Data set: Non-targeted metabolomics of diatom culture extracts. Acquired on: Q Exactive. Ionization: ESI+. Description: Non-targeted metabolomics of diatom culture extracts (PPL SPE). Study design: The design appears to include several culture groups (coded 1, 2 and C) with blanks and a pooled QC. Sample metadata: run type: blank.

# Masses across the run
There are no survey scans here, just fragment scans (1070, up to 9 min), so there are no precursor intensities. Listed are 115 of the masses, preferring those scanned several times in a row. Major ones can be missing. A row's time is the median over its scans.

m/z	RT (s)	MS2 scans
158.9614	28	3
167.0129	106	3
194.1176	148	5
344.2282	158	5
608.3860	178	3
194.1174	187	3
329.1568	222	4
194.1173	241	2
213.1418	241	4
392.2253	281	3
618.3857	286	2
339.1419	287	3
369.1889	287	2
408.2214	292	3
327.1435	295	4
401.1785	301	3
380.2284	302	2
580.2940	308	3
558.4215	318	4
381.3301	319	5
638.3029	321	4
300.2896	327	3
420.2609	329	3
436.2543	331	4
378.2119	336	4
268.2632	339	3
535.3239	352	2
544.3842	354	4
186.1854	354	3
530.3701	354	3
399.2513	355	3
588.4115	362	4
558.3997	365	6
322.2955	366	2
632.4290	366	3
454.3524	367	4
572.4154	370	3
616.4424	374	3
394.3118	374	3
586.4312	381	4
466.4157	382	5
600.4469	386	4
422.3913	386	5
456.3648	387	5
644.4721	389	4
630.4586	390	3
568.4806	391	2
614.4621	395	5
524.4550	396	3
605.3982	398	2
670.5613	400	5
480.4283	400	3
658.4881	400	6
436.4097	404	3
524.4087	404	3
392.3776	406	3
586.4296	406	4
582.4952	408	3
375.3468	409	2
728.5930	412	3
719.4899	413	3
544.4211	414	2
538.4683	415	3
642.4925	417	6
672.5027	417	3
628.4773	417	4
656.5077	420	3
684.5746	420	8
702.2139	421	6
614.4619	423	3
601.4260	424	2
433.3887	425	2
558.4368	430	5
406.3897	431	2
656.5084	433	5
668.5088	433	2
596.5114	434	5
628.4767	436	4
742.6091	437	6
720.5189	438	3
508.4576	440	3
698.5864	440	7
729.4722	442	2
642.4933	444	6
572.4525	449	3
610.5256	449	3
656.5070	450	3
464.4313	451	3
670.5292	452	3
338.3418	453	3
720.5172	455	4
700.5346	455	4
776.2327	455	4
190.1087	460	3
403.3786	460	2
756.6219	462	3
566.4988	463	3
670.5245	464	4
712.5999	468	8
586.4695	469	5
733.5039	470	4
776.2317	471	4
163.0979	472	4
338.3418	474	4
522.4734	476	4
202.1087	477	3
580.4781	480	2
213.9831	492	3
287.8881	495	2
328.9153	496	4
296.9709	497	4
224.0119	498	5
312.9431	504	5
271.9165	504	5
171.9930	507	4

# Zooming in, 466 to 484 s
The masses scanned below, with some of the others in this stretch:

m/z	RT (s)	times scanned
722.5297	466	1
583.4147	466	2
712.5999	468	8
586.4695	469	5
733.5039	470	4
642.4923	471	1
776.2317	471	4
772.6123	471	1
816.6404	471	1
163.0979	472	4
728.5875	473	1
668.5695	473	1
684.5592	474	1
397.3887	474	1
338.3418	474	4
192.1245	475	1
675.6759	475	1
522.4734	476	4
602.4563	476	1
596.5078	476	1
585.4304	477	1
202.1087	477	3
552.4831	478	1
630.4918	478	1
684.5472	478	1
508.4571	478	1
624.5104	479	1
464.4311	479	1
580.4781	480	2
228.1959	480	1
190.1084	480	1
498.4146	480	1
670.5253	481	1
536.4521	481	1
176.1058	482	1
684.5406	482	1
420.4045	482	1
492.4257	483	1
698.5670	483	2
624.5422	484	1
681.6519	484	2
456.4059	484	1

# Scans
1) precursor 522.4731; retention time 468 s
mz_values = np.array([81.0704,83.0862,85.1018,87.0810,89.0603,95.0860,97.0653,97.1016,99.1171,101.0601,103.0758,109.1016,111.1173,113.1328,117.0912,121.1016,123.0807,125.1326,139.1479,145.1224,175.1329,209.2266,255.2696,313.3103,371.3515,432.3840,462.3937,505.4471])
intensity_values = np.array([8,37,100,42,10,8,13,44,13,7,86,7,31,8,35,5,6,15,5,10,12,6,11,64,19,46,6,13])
Precursor loses NH3 to 505.4471. By mass alone: 139.1479 C10H19+, 125.1326 C9H17+, 121.1016 C9H13+, 113.1328 C8H17+, 111.1173 C8H15+, 109.1016 C8H13+, 103.0758 C5H11O2+, 101.0601 C5H9O2+, 99.1171 C7H15+, 97.1016 C7H13+, 97.0653 C6H9O+, 95.0860 C7H11+, 89.0603 C4H9O2+, 87.0810 C5H11O+, 85.1018 C6H13+, 83.0862 C6H11+, 81.0704 C6H9+. No formula scored well. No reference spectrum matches.

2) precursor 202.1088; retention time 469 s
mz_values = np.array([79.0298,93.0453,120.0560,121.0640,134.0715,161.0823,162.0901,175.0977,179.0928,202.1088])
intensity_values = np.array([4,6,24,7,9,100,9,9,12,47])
Composition C10H12N5+; not identified further.
Peak assignments: 79.0298 = C4H3N2+; 93.0453 = C5H5N2+; 120.0560 = C6H6N3+ loss of C4H6N2; 134.0715 = C7H8N3+ loss of C3H4N2; 161.0823 = C8H9N4+ loss of C2H3N; 175.0977 = C9H11N4+ loss of HCN; 202.1088 = precursor

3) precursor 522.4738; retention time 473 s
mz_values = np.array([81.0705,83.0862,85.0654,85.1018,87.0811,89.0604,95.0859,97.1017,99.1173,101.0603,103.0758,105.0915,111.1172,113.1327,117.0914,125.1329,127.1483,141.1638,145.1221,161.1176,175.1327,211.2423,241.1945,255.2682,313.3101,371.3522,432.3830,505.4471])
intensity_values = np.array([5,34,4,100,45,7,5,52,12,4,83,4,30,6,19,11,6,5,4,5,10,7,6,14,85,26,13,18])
Precursor loses NH3 to 505.4471. By mass alone: 141.1638 C10H21+, 127.1483 C9H19+, 125.1329 C9H17+, 113.1327 C8H17+, 111.1172 C8H15+, 103.0758 C5H11O2+, 99.1173 C7H15+, 97.1017 C7H13+, 89.0604 C4H9O2+, 87.0811 C5H11O+, 85.1018 C6H13+, 83.0862 C6H11+, 81.0705 C6H9+. No formula scored well. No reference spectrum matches.

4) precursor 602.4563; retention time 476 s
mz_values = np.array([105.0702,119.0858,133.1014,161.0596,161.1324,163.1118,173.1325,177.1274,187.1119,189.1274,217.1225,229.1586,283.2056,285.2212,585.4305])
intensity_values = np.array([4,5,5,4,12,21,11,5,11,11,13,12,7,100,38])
Ion formula probably C40H60NO3+. Class: Prenol lipids.
Peak assignments: 105.0702 = C8H9+; 119.0858 = C9H11+; 133.1014 = C10H13+; 161.0596 = C10H9O2+; 161.1324 = C12H17+; 163.1118 = C11H15O+; 173.1325 = C13H17+; 177.1274 = C12H17O+; 187.1119 = C13H15O+; 189.1274 = C13H17O+; 217.1225 = C14H17O2+; 229.1586 = C16H21O+; 283.2056 = C20H27O+; 285.2212 = C20H29O+; 585.4305 = C40H57O3+ loss of NH3

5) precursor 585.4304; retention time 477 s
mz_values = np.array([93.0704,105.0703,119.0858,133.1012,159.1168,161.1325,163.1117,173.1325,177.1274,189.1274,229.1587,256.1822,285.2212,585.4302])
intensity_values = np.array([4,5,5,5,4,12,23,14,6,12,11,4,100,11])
Ion formula probably C40H57O3+. Another ion of the same compound would help confirm this.
Peak assignments: 93.0704 = C7H9+; 105.0703 = C8H9+; 119.0858 = C9H11+; 133.1012 = C10H13+; 159.1168 = C12H15+; 161.1325 = C12H17+; 163.1117 = C11H15O+; 173.1325 = C13H17+; 177.1274 = C12H17O+; 189.1274 = C13H17O+; 229.1587 = C16H21O+; 285.2212 = C20H29O+; 585.4302 = precursor

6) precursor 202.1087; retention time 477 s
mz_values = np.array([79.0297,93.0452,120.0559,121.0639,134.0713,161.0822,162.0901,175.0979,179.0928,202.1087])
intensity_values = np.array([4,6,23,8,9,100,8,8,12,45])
Composition C10H12N5+; not identified further.
Peak assignments: 79.0297 = C4H3N2+; 93.0452 = C5H5N2+; 120.0559 = C6H6N3+ loss of C4H6N2; 134.0713 = C7H8N3+ loss of C3H4N2; 161.0822 = C8H9N4+ loss of C2H3N; 175.0979 = C9H11N4+ loss of HCN; 202.1087 = precursor

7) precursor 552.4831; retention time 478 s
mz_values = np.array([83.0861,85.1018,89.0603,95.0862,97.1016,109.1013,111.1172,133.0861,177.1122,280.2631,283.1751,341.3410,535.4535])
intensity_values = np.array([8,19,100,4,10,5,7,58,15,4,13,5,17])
Tentatively CCCCCCCCCCCCCCCCCCOCCOCCOCCOCCOCCOCCO or a related isomer (C30H62O7, [M+NH4]+). Class: Organooxygen compounds.
Peak assignments: 83.0861 = C6H11+; 85.1018 = C6H13+; 95.0862 = C7H11+; 97.1016 = C7H13+; 109.1013 = C8H13+; 111.1172 = C8H15+; 280.2631 = C18H34NO+; 283.1751 = C12H27O7+

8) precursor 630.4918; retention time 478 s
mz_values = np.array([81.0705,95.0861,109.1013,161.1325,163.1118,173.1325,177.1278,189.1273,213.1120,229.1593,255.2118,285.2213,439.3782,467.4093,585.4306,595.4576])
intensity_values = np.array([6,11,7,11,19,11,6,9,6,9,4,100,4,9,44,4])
By mass alone: 173.1325 C13H17+, 161.1325 C12H17+, 109.1013 C8H13+, 95.0861 C7H11+, 81.0705 C6H9+. No formula scored well. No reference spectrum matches.

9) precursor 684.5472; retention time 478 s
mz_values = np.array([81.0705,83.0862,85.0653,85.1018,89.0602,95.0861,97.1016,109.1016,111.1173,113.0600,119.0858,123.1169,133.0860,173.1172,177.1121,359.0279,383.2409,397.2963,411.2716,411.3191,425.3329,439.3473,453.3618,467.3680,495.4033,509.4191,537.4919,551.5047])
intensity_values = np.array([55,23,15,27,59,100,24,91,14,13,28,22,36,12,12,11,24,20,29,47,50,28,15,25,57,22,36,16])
By mass alone: 123.1169 C9H15+, 119.0858 C9H11+, 111.1173 C8H15+, 109.1016 C8H13+, 97.1016 C7H13+, 95.0861 C7H11+, 89.0602 C4H9O2+, 85.1018 C6H13+, 85.0653 C5H9O+, 83.0862 C6H11+, 81.0705 C6H9+. Possible markers: 89.0602 (polyethylene glycol unit). No formula scored well. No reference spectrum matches.

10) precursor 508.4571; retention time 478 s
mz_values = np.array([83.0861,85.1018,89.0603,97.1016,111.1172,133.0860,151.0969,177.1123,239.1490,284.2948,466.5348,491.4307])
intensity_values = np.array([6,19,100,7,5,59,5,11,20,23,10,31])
Tentatively 2-[2-[2-[2-(2-octadecoxyethoxy)ethoxy]ethoxy]ethoxy]ethanol, CCCCCCCCCCCCCCCCCCOCCOCCOCCOCCOCCO or a related isomer (C28H58O6, [M+NH4]+). Class: Organooxygen compounds.
Peak assignments: 83.0861 = C6H11+; 85.1018 = C6H13+; 97.1016 = C7H13+; 111.1172 = C8H15+; 151.0969 = C6H15O4+; 239.1490 = C10H23O6+; 491.4307 = C28H59O6+ loss of NH3

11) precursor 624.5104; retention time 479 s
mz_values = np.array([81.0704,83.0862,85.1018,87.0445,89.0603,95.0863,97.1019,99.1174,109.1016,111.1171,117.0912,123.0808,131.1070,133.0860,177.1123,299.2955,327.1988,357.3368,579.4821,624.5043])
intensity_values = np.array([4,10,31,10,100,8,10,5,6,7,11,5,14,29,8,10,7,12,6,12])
By mass alone: 111.1171 C8H15+, 109.1016 C8H13+, 97.1019 C7H13+, 95.0863 C7H11+, 89.0603 C4H9O2+, 87.0445 C4H7O2+, 85.1018 C6H13+, 83.0862 C6H11+. Possible markers: 89.0603 (polyethylene glycol unit). No formula scored well. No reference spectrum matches.

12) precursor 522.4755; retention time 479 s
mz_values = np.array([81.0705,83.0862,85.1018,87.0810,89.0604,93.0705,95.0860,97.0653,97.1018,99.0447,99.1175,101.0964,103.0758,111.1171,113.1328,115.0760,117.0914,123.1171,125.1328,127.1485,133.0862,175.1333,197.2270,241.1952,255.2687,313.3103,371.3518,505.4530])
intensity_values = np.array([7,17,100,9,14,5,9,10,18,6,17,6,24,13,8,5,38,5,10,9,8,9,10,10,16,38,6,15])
By mass alone: 127.1485 C9H19+, 125.1328 C9H17+, 123.1171 C9H15+, 113.1328 C8H17+, 111.1171 C8H15+, 99.1175 C7H15+, 99.0447 C5H7O2+, 97.1018 C7H13+, 97.0653 C6H9O+, 95.0860 C7H11+, 93.0705 C7H9+, 89.0604 C4H9O2+, 87.0810 C5H11O+, 85.1018 C6H13+, 83.0862 C6H11+, 81.0705 C6H9+. No formula scored well. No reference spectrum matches.

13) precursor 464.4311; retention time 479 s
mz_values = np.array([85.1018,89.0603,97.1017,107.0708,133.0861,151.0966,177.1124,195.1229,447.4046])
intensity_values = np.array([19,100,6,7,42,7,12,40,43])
Tentatively 2-[2-[2-(2-octadecoxyethoxy)ethoxy]ethoxy]ethanol, CCCCCCCCCCCCCCCCCCOCCOCCOCCOCCO or a related isomer (C26H54O5, [M+NH4]+).
Peak assignments: 85.1018 = C6H13+; 97.1017 = C7H13+; 107.0708 = C4H11O3+; 151.0966 = C6H15O4+; 195.1229 = C8H19O5+; 447.4046 = C26H55O5+ loss of NH3

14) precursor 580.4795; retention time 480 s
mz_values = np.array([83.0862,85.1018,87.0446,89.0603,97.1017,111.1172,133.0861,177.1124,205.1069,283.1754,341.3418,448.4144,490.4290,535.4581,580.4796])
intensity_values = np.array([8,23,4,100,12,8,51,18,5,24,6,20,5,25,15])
Ion C31H66NO8+, likely [M+NH4]+ of C31H62O8; structure open.
Peak assignments: 83.0862 = C6H11+; 85.1018 = C6H13+; 87.0446 = C4H7O2+; 97.1017 = C7H13+; 111.1172 = C8H15+; 205.1069 = C9H17O5+; 283.1754 = C12H27O7+; 341.3418 = C22H45O2+; 448.4144 = C29H54NO2+; 490.4290 = C31H56NO3+; 535.4581 = C30H63O7+ loss of CH3NO; 580.4796 = precursor

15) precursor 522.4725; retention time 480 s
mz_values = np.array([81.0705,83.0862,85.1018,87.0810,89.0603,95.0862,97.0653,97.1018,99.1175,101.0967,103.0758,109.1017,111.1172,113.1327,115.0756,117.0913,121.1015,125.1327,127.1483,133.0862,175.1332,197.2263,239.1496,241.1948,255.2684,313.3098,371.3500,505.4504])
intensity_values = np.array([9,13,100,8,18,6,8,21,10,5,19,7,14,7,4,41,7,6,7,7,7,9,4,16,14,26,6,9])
By mass alone: 127.1483 C9H19+, 125.1327 C9H17+, 121.1015 C9H13+, 113.1327 C8H17+, 111.1172 C8H15+, 109.1017 C8H13+, 103.0758 C5H11O2+, 99.1175 C7H15+, 97.1018 C7H13+, 97.0653 C6H9O+, 95.0862 C7H11+, 89.0603 C4H9O2+, 87.0810 C5H11O+, 85.1018 C6H13+, 83.0862 C6H11+, 81.0705 C6H9+. Possible markers: 89.0603 (polyethylene glycol unit). No formula scored well. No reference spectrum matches.

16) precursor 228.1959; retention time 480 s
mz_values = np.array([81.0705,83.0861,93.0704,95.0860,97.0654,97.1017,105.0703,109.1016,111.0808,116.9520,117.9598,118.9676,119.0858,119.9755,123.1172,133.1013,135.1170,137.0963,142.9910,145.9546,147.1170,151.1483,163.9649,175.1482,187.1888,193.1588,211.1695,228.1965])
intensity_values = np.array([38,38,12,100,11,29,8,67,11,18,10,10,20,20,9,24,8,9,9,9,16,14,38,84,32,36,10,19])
Composition C13H26NO2+; not identified further.
Peak assignments: 81.0705 = C6H9+; 83.0861 = C6H11+; 93.0704 = C7H9+; 95.0860 = C7H11+; 97.0654 = C6H9O+; 97.1017 = C7H13+; 105.0703 = C8H9+; 109.1016 = C8H13+; 111.0808 = C7H11O+; 119.0858 = C9H11+; 123.1172 = C9H15+; 133.1013 = C10H13+; 135.1170 = C10H15+; 147.1170 = C11H15+; 151.1483 = C11H19+ loss of C2H7NO2; 175.1482 = C13H19+ loss of 2 H2O + NH3; 193.1588 = C13H21O+ loss of H2O + NH3; 211.1695 = C13H23O2+ loss of NH3; 228.1965 = precursor

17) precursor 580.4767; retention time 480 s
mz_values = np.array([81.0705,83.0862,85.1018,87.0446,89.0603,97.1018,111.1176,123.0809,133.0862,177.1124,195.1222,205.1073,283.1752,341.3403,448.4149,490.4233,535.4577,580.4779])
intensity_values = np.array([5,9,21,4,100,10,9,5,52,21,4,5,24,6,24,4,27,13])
Composition C31H66NO8+; not identified further.
Peak assignments: 81.0705 = C6H9+; 83.0862 = C6H11+; 85.1018 = C6H13+; 87.0446 = C4H7O2+; 97.1018 = C7H13+; 111.1176 = C8H15+; 123.0809 = C8H11O+; 205.1073 = C9H17O5+; 283.1752 = C12H27O7+; 448.4149 = C29H54NO2+; 535.4577 = C30H63O7+ loss of CH3NO; 580.4779 = precursor

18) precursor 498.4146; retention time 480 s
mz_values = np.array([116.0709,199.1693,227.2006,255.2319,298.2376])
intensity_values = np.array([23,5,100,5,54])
Tentative formulas, best first: C29H56NO5+, score 0.86. Under C29H56NO5+: peaks explained: 298.2376 C17H32NO3+, 255.2319 C16H31O2+, 227.2006 C14H27O2+, 199.1693 C12H23O2+, 116.0709 C5H10NO2+. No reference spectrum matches.

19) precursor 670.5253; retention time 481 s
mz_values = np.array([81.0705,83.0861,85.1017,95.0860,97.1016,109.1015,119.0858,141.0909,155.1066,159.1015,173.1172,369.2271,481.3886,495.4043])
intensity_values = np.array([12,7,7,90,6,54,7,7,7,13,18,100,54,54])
Ion C38H72NO8+, likely [M+NH4]+ of C38H68O8; structure open.
Peak assignments: 81.0705 = C6H9+; 83.0861 = C6H11+; 85.1017 = C6H13+; 95.0860 = C7H11+; 97.1016 = C7H13+; 109.1015 = C8H13+; 119.0858 = C9H11+; 141.0909 = C8H13O2+; 155.1066 = C9H15O2+; 159.1015 = C8H15O3+; 173.1172 = C9H17O3+; 369.2271 = C20H33O6+; 481.3886 = C29H53O5+; 495.4043 = C30H55O5+

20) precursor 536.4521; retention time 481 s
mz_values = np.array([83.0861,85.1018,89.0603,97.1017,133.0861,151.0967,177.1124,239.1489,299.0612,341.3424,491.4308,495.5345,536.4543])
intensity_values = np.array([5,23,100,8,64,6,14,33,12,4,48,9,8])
Ion C29H62NO7+, likely [M+NH4]+ of C29H58O7; structure open.
Peak assignments: 83.0861 = C6H11+; 85.1018 = C6H13+; 97.1017 = C7H13+; 151.0967 = C6H15O4+; 239.1489 = C10H23O6+; 341.3424 = C22H45O2+; 491.4308 = C28H59O6+ loss of CH3NO; 536.4543 = precursor

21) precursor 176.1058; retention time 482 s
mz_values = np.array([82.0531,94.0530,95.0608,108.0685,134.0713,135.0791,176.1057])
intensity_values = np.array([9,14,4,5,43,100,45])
Ion formula probably C11H14NO+. This spectrum alone may not be enough to confirm it.

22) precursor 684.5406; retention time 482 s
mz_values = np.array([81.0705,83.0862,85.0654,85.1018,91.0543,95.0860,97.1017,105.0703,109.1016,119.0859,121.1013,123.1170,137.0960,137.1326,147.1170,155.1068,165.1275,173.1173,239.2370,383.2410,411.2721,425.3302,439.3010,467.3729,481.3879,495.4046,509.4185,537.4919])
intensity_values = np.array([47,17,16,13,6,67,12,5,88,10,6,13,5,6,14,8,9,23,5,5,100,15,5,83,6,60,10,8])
Ion formula probably C39H74NO8+.
Peak assignments: 81.0705 = C6H9+; 83.0862 = C6H11+; 85.0654 = C5H9O+; 85.1018 = C6H13+; 91.0543 = C7H7+; 95.0860 = C7H11+; 97.1017 = C7H13+; 105.0703 = C8H9+; 109.1016 = C8H13+; 119.0859 = C9H11+; 121.1013 = C9H13+; 123.1170 = C9H15+; 137.0960 = C9H13O+; 137.1326 = C10H17+; 147.1170 = C11H15+; 155.1068 = C9H15O2+; 165.1275 = C11H17O+; 173.1173 = C9H17O3+; 239.2370 = C16H31O+; 467.3729 = C28H51O5+; 481.3879 = C29H53O5+; 495.4046 = C30H55O5+

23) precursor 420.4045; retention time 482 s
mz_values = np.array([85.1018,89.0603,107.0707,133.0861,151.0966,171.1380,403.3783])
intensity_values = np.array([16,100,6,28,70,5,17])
Tentatively 2-[2-(2-octadecoxyethoxy)ethoxy]ethanol, CCCCCCCCCCCCCCCCCCOCCOCCOCCO or a related isomer (C24H50O4, [M+NH4]+). Class: Organooxygen compounds.
Peak assignments: 85.1018 = C6H13+; 107.0707 = C4H11O3+; 151.0966 = C6H15O4+; 171.1380 = C10H19O2+; 403.3783 = C24H51O4+ loss of NH3

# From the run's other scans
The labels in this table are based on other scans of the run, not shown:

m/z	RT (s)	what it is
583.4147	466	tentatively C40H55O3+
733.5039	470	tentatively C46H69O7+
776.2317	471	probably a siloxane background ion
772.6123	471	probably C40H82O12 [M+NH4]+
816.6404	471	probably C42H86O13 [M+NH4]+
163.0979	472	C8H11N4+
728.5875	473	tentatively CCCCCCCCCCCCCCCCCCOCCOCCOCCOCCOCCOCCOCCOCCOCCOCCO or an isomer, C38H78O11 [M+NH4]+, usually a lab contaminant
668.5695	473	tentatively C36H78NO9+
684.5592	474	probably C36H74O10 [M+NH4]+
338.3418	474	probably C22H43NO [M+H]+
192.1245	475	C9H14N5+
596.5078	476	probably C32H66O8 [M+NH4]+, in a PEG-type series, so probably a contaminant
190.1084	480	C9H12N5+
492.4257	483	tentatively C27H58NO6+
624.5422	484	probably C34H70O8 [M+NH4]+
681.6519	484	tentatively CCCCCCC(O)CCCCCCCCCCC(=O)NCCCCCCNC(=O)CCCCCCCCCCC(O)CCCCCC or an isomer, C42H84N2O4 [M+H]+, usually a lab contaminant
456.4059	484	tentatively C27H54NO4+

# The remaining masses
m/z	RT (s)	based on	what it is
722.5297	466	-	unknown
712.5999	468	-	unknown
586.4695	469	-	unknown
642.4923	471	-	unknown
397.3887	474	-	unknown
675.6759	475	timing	probably [2M+H]+ of the molecule that gives 338.3418 (C22H43NO)
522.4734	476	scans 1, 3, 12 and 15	unknown
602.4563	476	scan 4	tentatively C40H60NO3+
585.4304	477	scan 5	tentatively C40H57O3+
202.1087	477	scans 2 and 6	C10H12N5+
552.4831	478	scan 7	tentatively CCCCCCCCCCCCCCCCCCOCCOCCOCCOCCOCCOCCO or an isomer, C30H62O7 [M+NH4]+, usually a lab contaminant
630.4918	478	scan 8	unknown
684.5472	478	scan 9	unknown
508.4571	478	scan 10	tentatively 2-[2-[2-[2-(2-octadecoxyethoxy)ethoxy]ethoxy]ethoxy]ethanol or an isomer, C28H58O6 [M+NH4]+, usually a lab contaminant
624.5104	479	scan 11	unknown
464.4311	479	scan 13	tentatively 2-[2-[2-(2-octadecoxyethoxy)ethoxy]ethoxy]ethanol or an isomer, C26H54O5 [M+NH4]+, usually a lab contaminant
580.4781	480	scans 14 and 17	probably C31H62O8 [M+NH4]+
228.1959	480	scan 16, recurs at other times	C13H26NO2+ (perhaps background, or a peak's tail)
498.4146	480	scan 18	unknown
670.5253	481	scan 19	probably C38H68O8 [M+NH4]+
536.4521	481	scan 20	probably C29H58O7 [M+NH4]+
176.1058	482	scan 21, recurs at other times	tentatively C11H14NO+ (perhaps background, or a peak's tail)
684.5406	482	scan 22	tentatively C39H74NO8+
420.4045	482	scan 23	tentatively 2-[2-(2-octadecoxyethoxy)ethoxy]ethanol or an isomer, C24H50O4 [M+NH4]+, usually a lab contaminant
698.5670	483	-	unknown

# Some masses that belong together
- At 474 s, 2 masses probably come from one molecule, C22H43NO: 338.3418 [M+H]+ and 675.6759 [2M+H]+.